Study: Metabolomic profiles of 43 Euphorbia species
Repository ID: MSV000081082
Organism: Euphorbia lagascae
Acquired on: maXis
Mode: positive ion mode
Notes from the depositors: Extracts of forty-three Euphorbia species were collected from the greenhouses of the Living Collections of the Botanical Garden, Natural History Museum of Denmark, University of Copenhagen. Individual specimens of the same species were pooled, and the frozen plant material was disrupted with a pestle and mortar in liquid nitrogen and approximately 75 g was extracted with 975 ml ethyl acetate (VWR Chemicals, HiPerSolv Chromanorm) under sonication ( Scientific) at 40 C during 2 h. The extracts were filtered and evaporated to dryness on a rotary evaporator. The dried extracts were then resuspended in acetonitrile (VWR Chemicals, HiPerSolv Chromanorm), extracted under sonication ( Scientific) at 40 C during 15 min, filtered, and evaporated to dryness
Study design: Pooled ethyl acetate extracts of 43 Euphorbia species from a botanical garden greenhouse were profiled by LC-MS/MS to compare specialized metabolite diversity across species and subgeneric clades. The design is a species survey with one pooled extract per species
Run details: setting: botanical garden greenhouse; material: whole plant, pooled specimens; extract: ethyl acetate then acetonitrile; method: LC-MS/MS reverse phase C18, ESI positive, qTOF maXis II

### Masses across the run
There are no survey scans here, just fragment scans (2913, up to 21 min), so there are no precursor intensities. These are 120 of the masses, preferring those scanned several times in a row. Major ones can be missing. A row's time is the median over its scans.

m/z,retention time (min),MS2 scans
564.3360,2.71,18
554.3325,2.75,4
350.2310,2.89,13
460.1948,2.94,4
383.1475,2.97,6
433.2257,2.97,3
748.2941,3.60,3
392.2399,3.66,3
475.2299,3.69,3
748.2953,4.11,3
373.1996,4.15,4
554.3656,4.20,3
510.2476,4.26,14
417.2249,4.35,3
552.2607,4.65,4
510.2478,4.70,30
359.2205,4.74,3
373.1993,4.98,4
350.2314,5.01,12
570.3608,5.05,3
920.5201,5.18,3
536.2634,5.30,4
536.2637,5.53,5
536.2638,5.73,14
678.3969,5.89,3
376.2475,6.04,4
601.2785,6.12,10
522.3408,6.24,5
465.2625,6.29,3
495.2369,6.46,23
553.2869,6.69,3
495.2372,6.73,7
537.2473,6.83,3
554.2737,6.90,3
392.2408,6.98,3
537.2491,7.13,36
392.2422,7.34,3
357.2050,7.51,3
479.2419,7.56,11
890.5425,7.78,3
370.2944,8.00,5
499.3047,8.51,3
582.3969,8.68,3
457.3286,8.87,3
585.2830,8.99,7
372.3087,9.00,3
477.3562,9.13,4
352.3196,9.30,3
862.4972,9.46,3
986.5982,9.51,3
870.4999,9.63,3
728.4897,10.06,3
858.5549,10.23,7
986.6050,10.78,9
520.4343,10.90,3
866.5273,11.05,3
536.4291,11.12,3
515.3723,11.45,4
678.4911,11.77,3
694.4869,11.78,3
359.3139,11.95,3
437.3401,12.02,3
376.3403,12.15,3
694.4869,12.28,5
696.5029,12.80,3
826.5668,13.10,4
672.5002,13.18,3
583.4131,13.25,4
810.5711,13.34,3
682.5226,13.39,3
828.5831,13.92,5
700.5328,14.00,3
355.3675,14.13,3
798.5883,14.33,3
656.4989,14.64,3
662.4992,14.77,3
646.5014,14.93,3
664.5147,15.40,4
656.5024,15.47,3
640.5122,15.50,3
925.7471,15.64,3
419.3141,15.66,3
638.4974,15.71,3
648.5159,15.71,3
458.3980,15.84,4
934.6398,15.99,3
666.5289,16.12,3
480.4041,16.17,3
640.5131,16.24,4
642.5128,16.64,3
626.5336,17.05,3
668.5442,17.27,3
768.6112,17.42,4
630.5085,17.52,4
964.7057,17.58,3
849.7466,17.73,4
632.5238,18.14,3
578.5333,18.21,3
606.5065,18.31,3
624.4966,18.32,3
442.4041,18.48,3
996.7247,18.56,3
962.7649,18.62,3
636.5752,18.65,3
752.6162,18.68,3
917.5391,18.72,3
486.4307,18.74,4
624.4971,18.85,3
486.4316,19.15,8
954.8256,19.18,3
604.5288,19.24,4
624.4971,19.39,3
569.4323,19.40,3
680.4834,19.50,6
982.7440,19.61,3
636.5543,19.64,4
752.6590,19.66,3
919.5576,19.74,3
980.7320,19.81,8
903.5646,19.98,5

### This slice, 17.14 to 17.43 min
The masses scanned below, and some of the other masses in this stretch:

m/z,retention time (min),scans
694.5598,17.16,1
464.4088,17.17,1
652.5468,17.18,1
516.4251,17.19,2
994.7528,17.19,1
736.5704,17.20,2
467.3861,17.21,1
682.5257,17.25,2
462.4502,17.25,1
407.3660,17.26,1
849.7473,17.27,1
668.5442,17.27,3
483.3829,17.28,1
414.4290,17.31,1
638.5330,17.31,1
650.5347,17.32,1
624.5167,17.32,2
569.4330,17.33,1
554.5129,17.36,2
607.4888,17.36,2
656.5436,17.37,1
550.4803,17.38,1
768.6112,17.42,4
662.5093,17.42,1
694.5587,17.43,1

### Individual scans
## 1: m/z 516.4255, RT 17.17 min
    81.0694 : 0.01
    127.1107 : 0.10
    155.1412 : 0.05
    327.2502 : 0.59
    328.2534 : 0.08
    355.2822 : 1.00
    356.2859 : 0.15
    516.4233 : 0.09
Likely formula C29H54O6 ([M+NH4]+, ion C29H58NO6+). Class: Glycerolipids.
Annotated peaks:
127.1107 = C8H15O+
155.1412 = C10H19O+
327.2502 = C19H35O4+
355.2822 = C21H39O4+
516.4233 = C29H58NO6+ precursor

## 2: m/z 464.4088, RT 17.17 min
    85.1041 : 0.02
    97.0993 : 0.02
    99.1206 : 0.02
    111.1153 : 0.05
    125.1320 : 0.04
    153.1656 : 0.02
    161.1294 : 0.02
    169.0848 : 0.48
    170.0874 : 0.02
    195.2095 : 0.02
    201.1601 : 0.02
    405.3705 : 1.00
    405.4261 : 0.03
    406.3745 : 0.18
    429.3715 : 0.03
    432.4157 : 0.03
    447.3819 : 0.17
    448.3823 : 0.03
Likely formula C29H50O3 ([M+NH4]+, ion C29H54NO3+).
Annotated peaks:
111.1153 = C8H15+
169.0848 = C9H13O3+
405.3705 = C27H49O2+ loss of C2H5NO
447.3819 = C29H51O3+ loss of NH3

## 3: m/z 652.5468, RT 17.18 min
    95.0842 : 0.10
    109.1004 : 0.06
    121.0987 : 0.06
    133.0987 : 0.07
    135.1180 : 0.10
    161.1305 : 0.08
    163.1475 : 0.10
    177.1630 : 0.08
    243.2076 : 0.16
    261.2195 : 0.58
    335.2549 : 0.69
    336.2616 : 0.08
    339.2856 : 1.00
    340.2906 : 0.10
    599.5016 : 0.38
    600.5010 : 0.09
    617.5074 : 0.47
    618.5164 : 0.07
Tentative composition C39H74NO6+.
Annotated peaks:
95.0842 = C7H11+
109.1004 = C8H13+
163.1475 = C12H19+
177.1630 = C13H21+
243.2076 = C18H27+
261.2195 = C18H29O+
335.2549 = C21H35O3+
339.2856 = C21H39O3+
599.5016 = C39H67O4+ loss of 2 H2O + NH3
617.5074 = C39H69O5+ loss of H2O + NH3

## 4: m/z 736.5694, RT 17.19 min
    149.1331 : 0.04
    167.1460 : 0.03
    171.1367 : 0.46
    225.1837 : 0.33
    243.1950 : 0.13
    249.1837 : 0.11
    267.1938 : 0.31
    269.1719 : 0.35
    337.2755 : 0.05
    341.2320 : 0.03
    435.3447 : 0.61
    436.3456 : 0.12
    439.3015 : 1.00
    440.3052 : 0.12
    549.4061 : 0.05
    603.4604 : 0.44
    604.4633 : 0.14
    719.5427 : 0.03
Composition C43H78NO8+; not identified further.
Annotated peaks:
171.1367 = C10H19O2+
225.1837 = C14H25O2+
243.1950 = C14H27O3+
249.1837 = C16H25O2+
267.1938 = C16H27O3+
269.1719 = C15H25O4+
435.3447 = C27H47O4+
439.3015 = C25H43O6+

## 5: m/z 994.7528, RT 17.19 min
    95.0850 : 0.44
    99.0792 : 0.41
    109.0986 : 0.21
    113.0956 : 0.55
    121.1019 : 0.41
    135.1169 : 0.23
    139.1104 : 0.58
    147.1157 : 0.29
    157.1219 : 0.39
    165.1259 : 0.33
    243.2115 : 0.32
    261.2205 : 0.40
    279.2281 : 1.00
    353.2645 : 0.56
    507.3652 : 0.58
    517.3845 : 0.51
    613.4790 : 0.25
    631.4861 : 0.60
Fragments with one fitting formula: 157.1219 C9H17O2+, 113.0956 C7H13O+, 95.0850 C7H11+. Formula: undetermined. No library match.

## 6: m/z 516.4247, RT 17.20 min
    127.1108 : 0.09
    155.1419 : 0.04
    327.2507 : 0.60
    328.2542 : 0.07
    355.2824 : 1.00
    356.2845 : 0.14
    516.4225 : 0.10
Likely formula C29H54O6 ([M+NH4]+, ion C29H58NO6+).
Annotated peaks:
127.1108 = C8H15O+
155.1419 = C10H19O+
327.2507 = C19H35O4+
355.2824 = C21H39O4+
516.4225 = C29H58NO6+ precursor

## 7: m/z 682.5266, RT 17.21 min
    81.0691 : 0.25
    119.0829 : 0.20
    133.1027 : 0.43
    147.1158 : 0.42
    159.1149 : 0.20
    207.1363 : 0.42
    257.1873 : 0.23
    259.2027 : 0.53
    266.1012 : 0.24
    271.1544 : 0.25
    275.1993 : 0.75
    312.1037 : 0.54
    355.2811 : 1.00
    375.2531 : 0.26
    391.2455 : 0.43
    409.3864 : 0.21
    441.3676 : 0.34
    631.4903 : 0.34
Fragments with one fitting formula: 159.1149 C12H15+, 81.0691 C6H9+. Formula: undetermined. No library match.

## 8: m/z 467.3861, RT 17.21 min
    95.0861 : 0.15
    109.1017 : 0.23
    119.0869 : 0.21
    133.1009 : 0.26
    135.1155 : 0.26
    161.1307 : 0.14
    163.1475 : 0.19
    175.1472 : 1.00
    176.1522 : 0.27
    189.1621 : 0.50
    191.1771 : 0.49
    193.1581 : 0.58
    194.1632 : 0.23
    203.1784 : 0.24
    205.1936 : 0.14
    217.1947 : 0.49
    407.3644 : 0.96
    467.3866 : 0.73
Composition C32H51O2+; not identified further. Class: Prenol lipids.
Annotated peaks:
163.1475 = C12H19+
175.1472 = C13H19+
189.1621 = C14H21+
191.1771 = C14H23+
193.1581 = C13H21O+
203.1784 = C15H23+
205.1936 = C15H25+
407.3644 = C30H47+ loss of C2H4O2
467.3866 = C32H51O2+ precursor

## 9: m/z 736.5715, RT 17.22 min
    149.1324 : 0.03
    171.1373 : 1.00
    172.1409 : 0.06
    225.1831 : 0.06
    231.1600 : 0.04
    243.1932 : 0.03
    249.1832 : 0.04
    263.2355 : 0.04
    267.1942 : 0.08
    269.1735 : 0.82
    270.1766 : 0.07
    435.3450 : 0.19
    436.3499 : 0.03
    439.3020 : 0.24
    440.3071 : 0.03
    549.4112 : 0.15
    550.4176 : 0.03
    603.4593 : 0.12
Tentative composition C43H78NO8+.
Annotated peaks:
171.1373 = C10H19O2+
225.1831 = C14H25O2+
263.2355 = C18H31O+
267.1942 = C16H27O3+
269.1735 = C15H25O4+
435.3450 = C27H47O4+
439.3020 = C25H43O6+
549.4112 = C33H57O6+
603.4593 = C37H63O6+

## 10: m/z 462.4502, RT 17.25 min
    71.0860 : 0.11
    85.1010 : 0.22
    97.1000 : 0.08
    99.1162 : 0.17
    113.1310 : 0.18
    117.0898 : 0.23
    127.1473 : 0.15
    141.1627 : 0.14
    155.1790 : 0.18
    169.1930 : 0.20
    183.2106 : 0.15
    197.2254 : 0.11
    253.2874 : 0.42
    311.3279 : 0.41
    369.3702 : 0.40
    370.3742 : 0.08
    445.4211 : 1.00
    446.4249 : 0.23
[M+NH4]+ of C27H56O4; a weak lead is 1-[1-(1-octadecoxypropan-2-yloxy)propan-2-yloxy]propan-2-ol, CCCCCCCCCCCCCCCCCCOCC(C)OCC(C)OCC(C)O or something close to it.
Annotated peaks:
85.1010 = C6H13+
97.1000 = C7H13+
99.1162 = C7H15+
113.1310 = C8H17+
117.0898 = C6H13O2+
127.1473 = C9H19+
141.1627 = C10H21+
155.1790 = C11H23+
169.1930 = C12H25+
197.2254 = C14H29+
253.2874 = C18H37+
369.3702 = C24H49O2+
445.4211 = C27H57O4+ loss of NH3
Ranked candidates for C27H56O4 [M+NH4]+:
1-[1-(1-octadecoxypropan-2-yloxy)propan-2-yloxy]propan-2-ol, CCCCCCCCCCCCCCCCCCOCC(C)OCC(C)OCC(C)O: 0.16
something else: 0.84

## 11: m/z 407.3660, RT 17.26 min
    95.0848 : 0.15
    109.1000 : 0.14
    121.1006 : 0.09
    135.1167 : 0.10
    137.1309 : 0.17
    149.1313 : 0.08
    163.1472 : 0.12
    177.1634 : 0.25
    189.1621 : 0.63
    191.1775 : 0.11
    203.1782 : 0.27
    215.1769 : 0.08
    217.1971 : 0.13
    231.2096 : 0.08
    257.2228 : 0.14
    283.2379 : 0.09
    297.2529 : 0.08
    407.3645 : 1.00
Composition C30H47+; not identified further.
Annotated peaks:
95.0848 = C7H11+
109.1000 = C8H13+
137.1309 = C10H17+
163.1472 = C12H19+
189.1621 = C14H21+
191.1775 = C14H23+
203.1782 = C15H23+
215.1769 = C16H23+
231.2096 = C17H27+
407.3645 = C30H47+ precursor
Ranked candidates for C30H50O2 [M+H-2H2O]+:
Betulin, C=C(C)C1CCC2(CO)CCC3(C)C(CCC4C5(C)CCC(O)C(C)(C)C5CCC43C)C12: 0.13
something else: 0.87

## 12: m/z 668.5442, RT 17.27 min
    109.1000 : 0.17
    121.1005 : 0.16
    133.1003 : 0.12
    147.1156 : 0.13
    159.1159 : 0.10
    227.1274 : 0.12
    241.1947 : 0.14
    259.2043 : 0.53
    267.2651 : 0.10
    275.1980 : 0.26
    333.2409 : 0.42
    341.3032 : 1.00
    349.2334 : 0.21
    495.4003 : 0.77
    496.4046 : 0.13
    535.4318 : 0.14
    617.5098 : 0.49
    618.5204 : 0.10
Tentative composition C39H74NO7+.
Annotated peaks:
109.1000 = C8H13+
159.1159 = C12H15+
227.1274 = C15H17NO+•
259.2043 = C18H27O+
267.2651 = C18H35O+
275.1980 = C18H27O2+
333.2409 = C21H33O3+
341.3032 = C21H41O3+
349.2334 = C21H33O4+
495.4003 = C30H55O5+
535.4318 = C33H59O5+

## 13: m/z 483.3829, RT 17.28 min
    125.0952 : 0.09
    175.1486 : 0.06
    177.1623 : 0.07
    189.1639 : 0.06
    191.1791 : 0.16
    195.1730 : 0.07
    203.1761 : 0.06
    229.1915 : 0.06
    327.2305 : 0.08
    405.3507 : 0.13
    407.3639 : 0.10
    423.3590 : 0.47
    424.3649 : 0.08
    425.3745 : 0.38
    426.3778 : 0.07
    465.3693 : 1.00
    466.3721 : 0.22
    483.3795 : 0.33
Composition C32H51O3+; not identified further.
Annotated peaks:
125.0952 = C8H13O+
177.1623 = C13H21+
195.1730 = C13H23O+
327.2305 = C22H31O2+
405.3507 = C30H45+ loss of C2H6O3
407.3639 = C30H47+ loss of C2H4O3
423.3590 = C30H47O+ loss of C2H4O2
425.3745 = C30H49O+ loss of C2H2O2
465.3693 = C32H49O2+ loss of H2O
483.3795 = C32H51O3+ precursor

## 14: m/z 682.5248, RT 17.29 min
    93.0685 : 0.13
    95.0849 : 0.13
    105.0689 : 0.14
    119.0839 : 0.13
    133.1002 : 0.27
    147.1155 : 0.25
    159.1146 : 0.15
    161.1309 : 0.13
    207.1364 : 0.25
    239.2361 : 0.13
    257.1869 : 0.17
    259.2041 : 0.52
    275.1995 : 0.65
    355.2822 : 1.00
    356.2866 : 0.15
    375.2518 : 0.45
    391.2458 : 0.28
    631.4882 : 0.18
Fragments with one fitting formula: 119.0839 C9H11+, 105.0689 C8H9+, 95.0849 C7H11+, 93.0685 C7H9+. Formula: undetermined. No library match.

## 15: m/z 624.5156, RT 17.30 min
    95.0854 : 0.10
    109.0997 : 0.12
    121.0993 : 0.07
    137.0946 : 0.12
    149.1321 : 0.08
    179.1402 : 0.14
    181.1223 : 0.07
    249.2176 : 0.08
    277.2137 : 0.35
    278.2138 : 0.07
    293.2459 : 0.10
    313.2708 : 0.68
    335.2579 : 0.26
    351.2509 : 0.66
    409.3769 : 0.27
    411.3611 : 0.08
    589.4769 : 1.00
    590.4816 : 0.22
Composition C37H70NO6+; not identified further.
Annotated peaks:
95.0854 = C7H11+
109.0997 = C8H13+
137.0946 = C9H13O+
277.2137 = C18H29O2+
293.2459 = C19H33O2+
313.2708 = C19H37O3+
335.2579 = C24H33N+•
351.2509 = C21H35O4+
589.4769 = C37H65O5+ loss of H2O + NH3

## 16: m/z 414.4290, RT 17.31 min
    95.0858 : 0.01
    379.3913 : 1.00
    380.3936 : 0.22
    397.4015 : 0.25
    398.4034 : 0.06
Likely formula C26H52O2 ([M+NH4]+, ion C26H56NO2+).
Annotated peaks:
379.3913 = C26H51O+ loss of H2O + NH3
397.4015 = C26H53O2+ loss of NH3

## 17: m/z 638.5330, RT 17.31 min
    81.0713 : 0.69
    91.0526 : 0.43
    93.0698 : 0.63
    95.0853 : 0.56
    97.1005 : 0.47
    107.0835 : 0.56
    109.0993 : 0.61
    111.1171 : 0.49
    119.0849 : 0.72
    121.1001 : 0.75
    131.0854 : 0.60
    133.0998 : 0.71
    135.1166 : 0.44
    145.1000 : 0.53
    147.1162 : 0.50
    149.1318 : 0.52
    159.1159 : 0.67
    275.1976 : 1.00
Tentative composition C38H72NO6+.
Annotated peaks:
91.0526 = C7H7+
93.0698 = C7H9+
95.0853 = C7H11+
97.1005 = C7H13+
119.0849 = C9H11+
131.0854 = C10H11+
145.1000 = C11H13+
159.1159 = C12H15+
275.1976 = C18H27O2+

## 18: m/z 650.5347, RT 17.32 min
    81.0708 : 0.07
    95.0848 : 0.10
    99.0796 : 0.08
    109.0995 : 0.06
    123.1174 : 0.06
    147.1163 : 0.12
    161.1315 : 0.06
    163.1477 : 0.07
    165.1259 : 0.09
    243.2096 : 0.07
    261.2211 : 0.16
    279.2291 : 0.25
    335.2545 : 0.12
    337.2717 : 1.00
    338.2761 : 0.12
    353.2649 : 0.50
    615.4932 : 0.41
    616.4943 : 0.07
Likely formula C39H68O6 ([M+NH4]+, ion C39H72NO6+).
Annotated peaks:
95.0848 = C7H11+
99.0796 = C6H11O+
109.0995 = C8H13+
163.1477 = C12H19+
165.1259 = C11H17O+
243.2096 = C18H27+
279.2291 = C18H31O2+
335.2545 = C21H35O3+
337.2717 = C21H37O3+
353.2649 = C21H37O4+
615.4932 = C39H67O5+ loss of H2O + NH3

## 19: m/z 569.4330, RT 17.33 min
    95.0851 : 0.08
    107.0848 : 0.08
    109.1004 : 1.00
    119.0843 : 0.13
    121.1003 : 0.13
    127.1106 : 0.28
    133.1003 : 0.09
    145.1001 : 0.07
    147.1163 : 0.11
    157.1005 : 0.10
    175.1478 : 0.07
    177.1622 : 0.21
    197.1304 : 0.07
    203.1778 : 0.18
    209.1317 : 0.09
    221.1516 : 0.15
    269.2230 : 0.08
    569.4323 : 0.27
Likely formula C40H56O2 ([M+H]+, ion C40H57O2+).
Annotated peaks:
95.0851 = C7H11+
107.0848 = C8H11+
109.1004 = C8H13+
119.0843 = C9H11+
127.1106 = C8H15O+
145.1001 = C11H13+
157.1005 = C12H13+
177.1622 = C13H21+
197.1304 = C15H17+
203.1778 = C15H23+
209.1317 = C16H17+
221.1516 = C14H21O2+
269.2230 = C20H29+
569.4323 = C40H57O2+ precursor

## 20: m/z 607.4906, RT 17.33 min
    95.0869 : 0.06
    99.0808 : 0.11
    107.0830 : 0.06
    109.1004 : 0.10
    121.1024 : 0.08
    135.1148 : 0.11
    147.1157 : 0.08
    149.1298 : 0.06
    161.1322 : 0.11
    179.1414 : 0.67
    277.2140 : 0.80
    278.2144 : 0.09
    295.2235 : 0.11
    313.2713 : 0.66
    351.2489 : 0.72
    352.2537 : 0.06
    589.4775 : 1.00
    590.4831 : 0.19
Tentative composition C37H67O6+.
Annotated peaks:
109.1004 = C8H13+
179.1414 = C12H19O+
277.2140 = C18H29O2+
295.2235 = C18H31O3+
313.2713 = C19H37O3+
351.2489 = C21H35O4+
589.4775 = C37H65O5+ loss of H2O

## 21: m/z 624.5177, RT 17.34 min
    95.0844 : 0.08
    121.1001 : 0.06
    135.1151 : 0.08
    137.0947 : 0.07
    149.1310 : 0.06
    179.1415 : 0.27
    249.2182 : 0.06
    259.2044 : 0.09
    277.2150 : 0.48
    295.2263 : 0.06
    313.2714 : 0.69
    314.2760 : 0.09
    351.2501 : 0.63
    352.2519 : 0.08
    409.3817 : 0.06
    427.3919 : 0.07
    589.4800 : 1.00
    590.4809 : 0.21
Likely formula C37H66O6 ([M+NH4]+, ion C37H70NO6+).
Annotated peaks:
95.0844 = C7H11+
137.0947 = C9H13O+
179.1415 = C12H19O+
249.2182 = C17H29O+
259.2044 = C18H27O+
277.2150 = C18H29O2+
313.2714 = C19H37O3+
351.2501 = C21H35O4+
589.4800 = C37H65O5+ loss of H2O + NH3

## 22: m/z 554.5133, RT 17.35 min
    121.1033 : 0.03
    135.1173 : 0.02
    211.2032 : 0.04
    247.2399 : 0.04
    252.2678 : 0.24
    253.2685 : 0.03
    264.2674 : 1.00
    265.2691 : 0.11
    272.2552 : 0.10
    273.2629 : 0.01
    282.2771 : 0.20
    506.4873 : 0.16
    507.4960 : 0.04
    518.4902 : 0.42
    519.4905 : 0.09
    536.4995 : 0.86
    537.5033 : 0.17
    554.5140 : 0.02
Tentatively the lipid Cer 34:1;O3 (C34H67NO4, [M+H]+).
Annotated peaks:
252.2678 = C17H34N+
264.2674 = C18H34N+
272.2552 = C16H34NO2+
282.2771 = C18H36NO+
506.4873 = C33H64NO2+ loss of CH4O2
518.4902 = C34H64NO2+ loss of 2 H2O
536.4995 = C34H66NO3+ loss of H2O
554.5140 = C34H68NO4+ precursor

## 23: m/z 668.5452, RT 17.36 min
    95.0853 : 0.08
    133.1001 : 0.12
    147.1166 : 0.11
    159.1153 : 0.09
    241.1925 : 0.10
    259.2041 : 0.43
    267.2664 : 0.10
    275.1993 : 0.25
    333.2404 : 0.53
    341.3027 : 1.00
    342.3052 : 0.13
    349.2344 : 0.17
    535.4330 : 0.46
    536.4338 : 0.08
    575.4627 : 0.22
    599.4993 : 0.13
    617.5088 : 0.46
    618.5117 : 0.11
Tentative composition C39H74NO7+.
Annotated peaks:
95.0853 = C7H11+
159.1153 = C12H15+
241.1925 = C18H25+
259.2041 = C18H27O+
267.2664 = C18H35O+
275.1993 = C18H27O2+
333.2404 = C21H33O3+
341.3027 = C21H41O3+
349.2344 = C21H33O4+
535.4330 = C33H59O5+
575.4627 = C36H63O5+

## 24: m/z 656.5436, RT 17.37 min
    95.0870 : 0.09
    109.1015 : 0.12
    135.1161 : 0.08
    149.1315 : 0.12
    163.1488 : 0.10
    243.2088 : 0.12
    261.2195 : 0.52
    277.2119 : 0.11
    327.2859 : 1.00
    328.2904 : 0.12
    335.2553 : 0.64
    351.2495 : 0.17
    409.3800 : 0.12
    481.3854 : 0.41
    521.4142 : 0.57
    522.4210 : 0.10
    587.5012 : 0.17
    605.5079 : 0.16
Tentative composition C38H74NO7+.
Annotated peaks:
243.2088 = C18H27+
261.2195 = C18H29O+
327.2859 = C20H39O3+
335.2553 = C21H35O3+
351.2495 = C21H35O4+
481.3854 = C29H53O5+
522.4210 = C32H58O5+•

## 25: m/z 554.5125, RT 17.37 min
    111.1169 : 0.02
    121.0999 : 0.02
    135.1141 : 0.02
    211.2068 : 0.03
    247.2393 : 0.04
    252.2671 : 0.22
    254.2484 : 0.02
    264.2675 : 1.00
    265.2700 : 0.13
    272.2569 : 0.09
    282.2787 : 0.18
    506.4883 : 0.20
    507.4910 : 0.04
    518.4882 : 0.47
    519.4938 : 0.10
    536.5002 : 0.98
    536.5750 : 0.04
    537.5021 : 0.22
Tentatively the lipid Cer 34:1;O3 (C34H67NO4, [M+H]+).
Annotated peaks:
247.2393 = C18H31+
252.2671 = C17H34N+
264.2675 = C18H34N+
272.2569 = C16H34NO2+
506.4883 = C33H64NO2+ loss of CH4O2
518.4882 = C34H64NO2+ loss of 2 H2O
536.5002 = C34H66NO3+ loss of H2O

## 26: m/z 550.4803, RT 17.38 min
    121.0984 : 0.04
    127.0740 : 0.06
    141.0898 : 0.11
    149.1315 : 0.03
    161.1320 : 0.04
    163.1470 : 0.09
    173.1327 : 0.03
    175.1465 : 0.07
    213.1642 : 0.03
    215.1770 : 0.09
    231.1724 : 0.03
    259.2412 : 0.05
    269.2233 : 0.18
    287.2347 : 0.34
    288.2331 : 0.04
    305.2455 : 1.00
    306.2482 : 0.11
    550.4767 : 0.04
Ranked ion formulas (unconfirmed): C34H64NO4+, score 0.79. Under C34H64NO4+: peaks explained: 305.2455 C20H33O2+, 287.2347 C20H31O+, 269.2233 C20H29+, 259.2412 C19H31+, 215.1770 C16H23+, 175.1465 C13H19+, 163.1470 C12H19+, 141.0898 C8H13O2+, 127.0740 C7H11O2+. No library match.

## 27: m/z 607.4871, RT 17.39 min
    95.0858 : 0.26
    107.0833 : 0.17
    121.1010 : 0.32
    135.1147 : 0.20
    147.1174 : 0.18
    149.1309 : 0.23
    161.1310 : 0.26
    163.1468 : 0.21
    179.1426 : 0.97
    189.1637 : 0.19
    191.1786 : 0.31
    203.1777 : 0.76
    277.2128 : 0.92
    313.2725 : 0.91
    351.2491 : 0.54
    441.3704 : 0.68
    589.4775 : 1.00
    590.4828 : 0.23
Comes out with scan 21, and the two masses fit one molecule, C37H66O6, as [M+NH4]+ there and [M+H]+ here. So this ion is probably C37H67O6+.
Annotated peaks:
163.1468 = C12H19+
179.1426 = C12H19O+
191.1786 = C14H23+
203.1777 = C15H23+
277.2128 = C18H29O2+
313.2725 = C19H37O3+
351.2491 = C21H35O4+
589.4775 = C37H65O5+ loss of H2O

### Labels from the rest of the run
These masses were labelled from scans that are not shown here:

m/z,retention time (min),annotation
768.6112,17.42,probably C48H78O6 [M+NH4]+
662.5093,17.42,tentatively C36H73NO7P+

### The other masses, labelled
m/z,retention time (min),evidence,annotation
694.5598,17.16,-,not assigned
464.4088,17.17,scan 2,probably C29H50O3 [M+NH4]+
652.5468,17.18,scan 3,tentatively C39H74NO6+
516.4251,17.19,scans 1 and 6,probably C29H54O6 [M+NH4]+
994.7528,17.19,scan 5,not assigned
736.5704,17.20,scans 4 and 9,C43H78NO8+
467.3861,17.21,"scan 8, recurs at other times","C32H51O2+ (perhaps background, or a peak's tail)"
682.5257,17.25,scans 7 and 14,not assigned
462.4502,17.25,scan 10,"tentatively 1-[1-(1-octadecoxypropan-2-yloxy)propan-2-yloxy]propan-2-ol or an isomer, C27H56O4 [M+NH4]+"
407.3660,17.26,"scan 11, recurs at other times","C30H47+ (perhaps background, or a peak's tail)"
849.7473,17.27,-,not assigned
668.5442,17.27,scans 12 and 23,tentatively C39H74NO7+
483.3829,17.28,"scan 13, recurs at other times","C32H51O3+ (perhaps background, or a peak's tail)"
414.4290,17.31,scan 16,probably C26H52O2 [M+NH4]+
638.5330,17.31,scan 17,tentatively C38H72NO6+
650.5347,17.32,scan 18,probably C39H68O6 [M+NH4]+
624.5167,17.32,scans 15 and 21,probably C37H66O6 [M+NH4]+
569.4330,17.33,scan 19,probably C40H56O2 [M+H]+
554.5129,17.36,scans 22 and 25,"tentatively Cer 34:1;O3, C34H67NO4 [M+H]+"
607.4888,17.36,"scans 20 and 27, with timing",probably [M+H]+ of the molecule that gives 624.5167 (C37H66O6)
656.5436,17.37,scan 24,tentatively C38H74NO7+
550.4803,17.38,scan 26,not assigned
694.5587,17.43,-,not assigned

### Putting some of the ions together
- At 17.32 min, 2 masses probably come from one molecule, C37H66O6: 624.5167 [M+NH4]+ and 607.4888 [M+H]+.